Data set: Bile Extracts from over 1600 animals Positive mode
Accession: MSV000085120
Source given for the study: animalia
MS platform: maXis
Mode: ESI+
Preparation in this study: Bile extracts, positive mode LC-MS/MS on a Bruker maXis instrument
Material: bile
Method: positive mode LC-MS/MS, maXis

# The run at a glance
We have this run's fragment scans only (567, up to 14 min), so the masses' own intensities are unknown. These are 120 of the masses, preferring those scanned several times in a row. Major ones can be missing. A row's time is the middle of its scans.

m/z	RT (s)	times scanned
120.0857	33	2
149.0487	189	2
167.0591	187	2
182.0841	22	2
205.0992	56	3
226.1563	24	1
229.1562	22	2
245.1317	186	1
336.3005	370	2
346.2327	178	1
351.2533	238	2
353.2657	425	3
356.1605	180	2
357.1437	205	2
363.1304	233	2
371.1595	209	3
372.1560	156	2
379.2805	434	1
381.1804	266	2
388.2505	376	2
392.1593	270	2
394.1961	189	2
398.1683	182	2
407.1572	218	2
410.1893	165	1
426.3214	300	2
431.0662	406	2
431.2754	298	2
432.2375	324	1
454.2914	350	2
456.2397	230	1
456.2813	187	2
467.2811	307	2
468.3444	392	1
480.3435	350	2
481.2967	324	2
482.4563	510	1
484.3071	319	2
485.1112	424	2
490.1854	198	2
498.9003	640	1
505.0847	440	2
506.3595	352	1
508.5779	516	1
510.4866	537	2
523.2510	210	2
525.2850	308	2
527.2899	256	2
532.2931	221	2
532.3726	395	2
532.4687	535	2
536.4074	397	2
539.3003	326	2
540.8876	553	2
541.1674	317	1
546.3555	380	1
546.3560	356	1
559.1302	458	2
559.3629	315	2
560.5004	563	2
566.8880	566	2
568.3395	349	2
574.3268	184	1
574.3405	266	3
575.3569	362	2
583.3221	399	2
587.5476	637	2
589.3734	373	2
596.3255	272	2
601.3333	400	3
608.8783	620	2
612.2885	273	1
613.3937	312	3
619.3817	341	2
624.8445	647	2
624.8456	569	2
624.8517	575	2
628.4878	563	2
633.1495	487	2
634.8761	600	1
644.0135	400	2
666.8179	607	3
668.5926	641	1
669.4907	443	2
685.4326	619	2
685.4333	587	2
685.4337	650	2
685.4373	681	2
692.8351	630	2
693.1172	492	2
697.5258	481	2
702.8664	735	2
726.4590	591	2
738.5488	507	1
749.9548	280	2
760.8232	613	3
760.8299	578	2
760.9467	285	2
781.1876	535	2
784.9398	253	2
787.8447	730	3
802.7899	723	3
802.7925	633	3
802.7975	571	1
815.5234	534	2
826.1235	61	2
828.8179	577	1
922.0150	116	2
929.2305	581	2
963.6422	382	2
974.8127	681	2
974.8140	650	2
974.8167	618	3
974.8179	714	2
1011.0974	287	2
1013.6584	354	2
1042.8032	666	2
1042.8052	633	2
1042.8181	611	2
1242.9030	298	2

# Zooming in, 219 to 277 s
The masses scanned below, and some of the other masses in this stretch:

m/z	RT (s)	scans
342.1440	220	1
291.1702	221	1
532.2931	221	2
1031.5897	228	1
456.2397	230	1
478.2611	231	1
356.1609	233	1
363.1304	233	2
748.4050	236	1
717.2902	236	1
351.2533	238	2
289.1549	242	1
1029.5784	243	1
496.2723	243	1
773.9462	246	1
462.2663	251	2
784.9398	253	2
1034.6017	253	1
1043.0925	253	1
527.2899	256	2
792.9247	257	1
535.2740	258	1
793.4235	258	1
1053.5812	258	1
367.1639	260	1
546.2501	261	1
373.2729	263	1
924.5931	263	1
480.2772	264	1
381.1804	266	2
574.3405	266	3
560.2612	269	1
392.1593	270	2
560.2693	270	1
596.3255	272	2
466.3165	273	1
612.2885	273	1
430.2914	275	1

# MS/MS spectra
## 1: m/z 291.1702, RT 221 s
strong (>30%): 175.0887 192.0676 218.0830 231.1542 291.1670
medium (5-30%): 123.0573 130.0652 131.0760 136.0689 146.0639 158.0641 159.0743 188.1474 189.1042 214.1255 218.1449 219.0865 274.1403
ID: Ion formula probably C16H23N2O3+. Some main peaks are unassigned, so the spectrum may be mixed.

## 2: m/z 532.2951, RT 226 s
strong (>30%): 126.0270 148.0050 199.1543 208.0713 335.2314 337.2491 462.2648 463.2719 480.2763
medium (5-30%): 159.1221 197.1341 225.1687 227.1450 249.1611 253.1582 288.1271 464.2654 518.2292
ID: Ion formula probably C26H46NO8S+. Confidence 0.62.
Possible structures for C26H45NO8S [M+H]+ (probability): CC(CCC(=O)NCCS(=O)(=O)O)C1CCC2C3C(O)CC4C(O)C(O)CCC4(C)C3CC(O)C12C: 0.08; CCC12CCC(O)CC1C(O)C(O)C1C3CCC(C(C)CCC(=O)NCCS(=O)(=O)O)C3C(O)CC12: 0.04; CC(CCC(=O)NCCS(=O)(=O)O)C1CCC2C3C(O)C(O)C4CC(O)CCC4(C)C3CC(O)C12C (in silico): 0.04; not listed: 0.84
Assigned peaks: 148.0050 C4H6NO3S+; 197.1341 C12H21S+; 225.1687 C14H25S+; 227.1450 C13H23OS+; 249.1611 C19H21+; 253.1582 C18H21O+; 288.1271 C13H22NO4S+; 337.2491 C24H33O+

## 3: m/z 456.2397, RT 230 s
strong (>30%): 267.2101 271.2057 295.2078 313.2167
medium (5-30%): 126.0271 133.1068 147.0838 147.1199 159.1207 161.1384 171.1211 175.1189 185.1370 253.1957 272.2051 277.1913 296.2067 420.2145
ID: Ion formula probably C23H38NO6S+. Confidence 0.78.
Assigned peaks: 147.0838 C7H15OS+; 147.1199 C8H19S+; 159.1207 C9H19S+; 171.1211 C10H19S+; 185.1370 C11H21S+; 267.2101 C20H27+; 271.2057 C19H27O+; 272.2051 C15H30NOS+

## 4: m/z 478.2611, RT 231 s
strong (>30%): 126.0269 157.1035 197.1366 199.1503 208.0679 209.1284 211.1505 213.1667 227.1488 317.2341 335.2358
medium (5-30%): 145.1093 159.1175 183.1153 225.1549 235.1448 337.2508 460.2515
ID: Ion C26H40NO5S+, likely [M+H-2H2O]+ of C26H43NO7S; structure open. Confidence 0.82.
Assigned peaks: 157.1035 C9H17S+; 159.1175 C12H15+; 183.1153 C14H15+; 197.1366 C12H21S+; 199.1503 C12H23S+; 211.1505 C13H23S+; 213.1667 C13H25S+; 335.2358 C24H31O+; 337.2508 C24H33O+; 460.2515 C26H38NO4S+

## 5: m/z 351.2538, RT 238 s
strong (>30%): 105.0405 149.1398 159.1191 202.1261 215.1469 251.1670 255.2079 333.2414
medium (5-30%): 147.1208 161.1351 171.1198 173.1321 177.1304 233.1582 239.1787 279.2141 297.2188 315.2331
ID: Ion formula probably C21H35O4+. This scan alone may not settle the call. Some main peaks are unassigned, so the spectrum may be mixed.

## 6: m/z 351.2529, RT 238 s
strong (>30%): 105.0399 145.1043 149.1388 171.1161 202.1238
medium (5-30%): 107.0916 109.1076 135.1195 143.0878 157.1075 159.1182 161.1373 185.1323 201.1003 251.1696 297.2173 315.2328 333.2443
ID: Ion formula probably C21H35O4+. Some main peaks are unassigned, so the spectrum may be mixed.

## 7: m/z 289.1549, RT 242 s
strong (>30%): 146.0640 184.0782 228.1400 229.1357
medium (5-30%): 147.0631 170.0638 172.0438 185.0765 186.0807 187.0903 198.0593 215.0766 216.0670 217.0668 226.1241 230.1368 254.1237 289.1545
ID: Neutral losses: C2H4O2 to 229.1357. Tentative formulas, best first: C13H25N2O3S+, score 0.22. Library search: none.

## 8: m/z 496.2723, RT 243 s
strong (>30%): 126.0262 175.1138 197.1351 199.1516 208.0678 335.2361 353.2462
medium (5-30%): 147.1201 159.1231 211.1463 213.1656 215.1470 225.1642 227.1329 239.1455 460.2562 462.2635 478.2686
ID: Ion C26H42NO6S+, likely [M+H]+ of C26H41NO6S; structure open. Confidence 0.76.
Possible structures (probability): 7-oxo-taurodeoxycholate, CC(CCC(=O)NCCS(=O)(=O)O)C1CCC2C3C(=O)CC4CC(O)CCC4(C)C3CC(O)C12C as [M+H-H2O]+: 0.07; CC(CCC(=O)NCCS(=O)(=O)O)C1CCC2C3C=CC4CC(=O)CCC4(C)C3CC(O)C12C as [M+H]+ (in silico): 0.04; not listed: 0.89
Assigned peaks: 147.1201 C8H19S+; 175.1138 C9H19OS+; 197.1351 C12H21S+; 199.1516 C12H23S+; 211.1463 C16H19+; 213.1656 C13H25S+; 215.1470 C12H23OS+; 225.1642 C17H21+; 239.1455 C14H23OS+; 335.2361 C24H31O+; 353.2462 C24H33O2+

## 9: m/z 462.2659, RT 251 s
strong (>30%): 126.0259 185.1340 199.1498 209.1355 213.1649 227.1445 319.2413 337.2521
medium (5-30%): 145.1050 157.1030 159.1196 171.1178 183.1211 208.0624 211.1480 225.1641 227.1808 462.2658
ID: Ion formula probably C26H40NO4S+. Confidence 0.64.
Assigned peaks: 145.1050 C8H17S+; 157.1030 C9H17S+; 159.1196 C9H19S+; 171.1178 C13H15+; 183.1211 C11H19S+; 208.0624 C7H14NO4S+; 209.1355 C13H21S+; 211.1480 C16H19+; 225.1641 C17H21+; 319.2413 C24H31+; 462.2658 precursor

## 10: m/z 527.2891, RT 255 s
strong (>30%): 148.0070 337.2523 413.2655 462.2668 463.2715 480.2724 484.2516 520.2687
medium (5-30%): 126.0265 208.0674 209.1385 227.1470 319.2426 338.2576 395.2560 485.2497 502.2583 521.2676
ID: Ion formula probably C27H43O10+. This scan alone may not settle the call. Some main peaks are unassigned, so the spectrum may be mixed.

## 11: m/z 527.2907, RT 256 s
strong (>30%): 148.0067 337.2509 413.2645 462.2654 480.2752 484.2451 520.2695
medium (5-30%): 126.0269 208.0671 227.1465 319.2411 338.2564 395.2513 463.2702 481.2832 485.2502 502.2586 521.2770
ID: Neutral losses: CH2O2 to 481.2832, C5H8O4 to 395.2513. Formula: undetermined. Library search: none.

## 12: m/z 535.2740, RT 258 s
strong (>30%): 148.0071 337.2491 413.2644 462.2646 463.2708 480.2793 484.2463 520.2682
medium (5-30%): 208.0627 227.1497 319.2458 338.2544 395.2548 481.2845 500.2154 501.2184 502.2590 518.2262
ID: Ion formula probably C27H44NaO7S+. Another ion of the same compound would help confirm this.

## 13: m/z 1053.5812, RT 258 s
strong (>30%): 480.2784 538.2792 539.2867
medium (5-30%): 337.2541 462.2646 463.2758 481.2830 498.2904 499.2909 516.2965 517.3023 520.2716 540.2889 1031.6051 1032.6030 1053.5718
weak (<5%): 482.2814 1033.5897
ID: The ion is C52H90N2NaO14S2+.

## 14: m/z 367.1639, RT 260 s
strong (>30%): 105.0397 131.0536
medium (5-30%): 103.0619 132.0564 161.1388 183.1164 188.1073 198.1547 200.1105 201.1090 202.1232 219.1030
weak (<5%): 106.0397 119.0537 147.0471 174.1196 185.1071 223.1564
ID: The ion is C21H23N2O4+. This scan alone may not settle the call. Some main peaks are unassigned, so the spectrum may be mixed.

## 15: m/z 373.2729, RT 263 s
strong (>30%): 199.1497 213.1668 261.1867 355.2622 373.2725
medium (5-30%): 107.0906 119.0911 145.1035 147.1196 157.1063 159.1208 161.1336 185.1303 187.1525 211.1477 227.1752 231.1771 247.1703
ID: The ion is C24H37O3+.

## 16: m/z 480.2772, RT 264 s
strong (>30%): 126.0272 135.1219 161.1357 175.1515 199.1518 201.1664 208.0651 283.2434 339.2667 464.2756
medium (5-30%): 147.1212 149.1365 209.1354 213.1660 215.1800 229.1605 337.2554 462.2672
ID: The ion is C26H42NO5S+. Confidence 0.98.
Assigned peaks: 147.1212 C8H19S+; 161.1357 C9H21S+; 175.1515 C10H23S+; 199.1518 C12H23S+; 201.1664 C12H25S+; 208.0651 C7H14NO4S+; 209.1354 C13H21S+; 213.1660 C13H25S+; 215.1800 C16H23+; 337.2554 C21H37OS+; 339.2667 C24H35O+; 462.2672 C26H40NO4S+

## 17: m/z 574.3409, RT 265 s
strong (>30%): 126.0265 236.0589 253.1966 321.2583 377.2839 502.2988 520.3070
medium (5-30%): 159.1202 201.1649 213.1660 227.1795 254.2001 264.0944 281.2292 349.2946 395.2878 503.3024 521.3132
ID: Level 2: C29H51NO8S | [M+H]+ | CC(CCC(O)C(C)C(=O)NCCS(=O)(=O)O)C1CCC2C3C(O)CC4CC(O)CCC4(C)C3CC(O)C12C.
Assigned peaks: 159.1202 C9H19S+; 213.1660 C13H25S+; 227.1795 C17H23+; 236.0589 C8H14NO5S+; 281.2292 C18H33S+; 321.2583 C21H37S+; 502.2988 C29H44NO4S+; 520.3070 C29H46NO5S+

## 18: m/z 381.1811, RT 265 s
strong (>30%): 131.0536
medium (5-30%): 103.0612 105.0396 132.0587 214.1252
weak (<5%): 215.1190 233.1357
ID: Ion formula probably C20H26N2NaO4+. Another ion of the same compound would help confirm this. Some main peaks are unassigned, so the spectrum may be mixed.

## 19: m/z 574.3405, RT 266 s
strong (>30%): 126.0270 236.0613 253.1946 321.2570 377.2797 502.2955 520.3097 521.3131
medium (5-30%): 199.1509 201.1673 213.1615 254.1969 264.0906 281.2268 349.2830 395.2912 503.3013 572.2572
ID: [M+H]+ of C29H51NO8S; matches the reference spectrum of CC(CCC(O)C(C)C(=O)NCCS(=O)(=O)O)C1CCC2C3C(O)CC4CC(O)CCC4(C)C3CC(O)C12C.
Assigned peaks: 199.1509 C12H23S+; 201.1673 C12H25S+; 213.1615 C16H21+; 253.1946 C19H25+; 264.0906 C10H18NO5S+; 377.2797 C27H37O+; 395.2912 C27H39O2+; 502.2955 C29H44NO4S+; 520.3097 C29H46NO5S+

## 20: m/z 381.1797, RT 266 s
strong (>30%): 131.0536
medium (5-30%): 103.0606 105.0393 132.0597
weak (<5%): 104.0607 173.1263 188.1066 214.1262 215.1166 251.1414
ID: Ion formula probably C20H26N2NaO4+. Another ion of the same compound would help confirm this. Some main peaks are unassigned, so the spectrum may be mixed.

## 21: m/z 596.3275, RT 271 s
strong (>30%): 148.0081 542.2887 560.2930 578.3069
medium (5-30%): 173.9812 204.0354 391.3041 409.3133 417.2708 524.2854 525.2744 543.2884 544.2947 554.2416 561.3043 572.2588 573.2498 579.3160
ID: The ion is C29H51NNaO8S+. This scan alone may not settle the call.

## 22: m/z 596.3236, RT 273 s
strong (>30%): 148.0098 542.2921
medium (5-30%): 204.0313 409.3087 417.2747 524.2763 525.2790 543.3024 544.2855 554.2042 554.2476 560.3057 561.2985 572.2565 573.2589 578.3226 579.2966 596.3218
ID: Ion C29H51NNaO8S+, likely [M+Na]+ of C29H51NO8S; structure open. Some main peaks are unassigned, so the spectrum may be mixed.

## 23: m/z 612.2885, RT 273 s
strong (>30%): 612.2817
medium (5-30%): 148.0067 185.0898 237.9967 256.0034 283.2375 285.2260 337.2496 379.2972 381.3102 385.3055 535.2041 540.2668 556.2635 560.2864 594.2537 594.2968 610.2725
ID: Formula: undetermined. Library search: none.

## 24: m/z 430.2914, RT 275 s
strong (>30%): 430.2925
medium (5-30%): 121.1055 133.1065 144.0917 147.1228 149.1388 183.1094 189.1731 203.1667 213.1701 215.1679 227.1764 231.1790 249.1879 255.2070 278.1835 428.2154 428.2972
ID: The ion is C26H40NO4+. This scan alone may not settle the call.

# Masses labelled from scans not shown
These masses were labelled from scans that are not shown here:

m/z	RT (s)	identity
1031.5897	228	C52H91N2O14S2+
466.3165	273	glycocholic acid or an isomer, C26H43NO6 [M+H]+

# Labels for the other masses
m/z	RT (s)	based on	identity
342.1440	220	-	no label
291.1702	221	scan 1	tentatively C16H23N2O3+ (the spectrum may be mixed)
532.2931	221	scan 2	tentatively C26H46NO8S+
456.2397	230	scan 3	tentatively C23H38NO6S+
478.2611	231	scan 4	probably C26H43NO7S [M+H-2H2O]+
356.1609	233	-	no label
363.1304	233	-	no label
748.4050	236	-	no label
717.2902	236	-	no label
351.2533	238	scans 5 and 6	tentatively C21H35O4+ (the spectrum may be mixed)
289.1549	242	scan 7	no label
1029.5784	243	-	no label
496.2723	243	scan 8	probably C26H41NO6S [M+H]+
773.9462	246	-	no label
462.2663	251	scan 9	tentatively C26H40NO4S+
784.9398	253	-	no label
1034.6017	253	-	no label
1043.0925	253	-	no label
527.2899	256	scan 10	tentatively C27H43O10+ (the spectrum may be mixed)
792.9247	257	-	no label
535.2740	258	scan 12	tentatively C27H44NaO7S+
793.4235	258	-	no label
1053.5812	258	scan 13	probably C52H90N2NaO14S2+
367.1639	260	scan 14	probably C21H23N2O4+ (the spectrum may be mixed)
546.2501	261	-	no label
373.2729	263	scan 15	probably C24H37O3+
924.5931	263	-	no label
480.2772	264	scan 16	C26H42NO5S+
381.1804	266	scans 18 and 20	tentatively C20H26N2NaO4+ (the spectrum may be mixed)
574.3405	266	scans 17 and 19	putatively CC(CCC(O)C(C)C(=O)NCCS(=O)(=O)O)C1CCC2C3C(O)CC4CC(O)CCC4(C)C3CC(O)C12C, C29H51NO8S [M+H]+
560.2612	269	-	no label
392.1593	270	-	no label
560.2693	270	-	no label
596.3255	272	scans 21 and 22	probably C29H51NO8S [M+Na]+ (the spectrum may be mixed)
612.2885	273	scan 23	no label
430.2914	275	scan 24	probably C26H40NO4+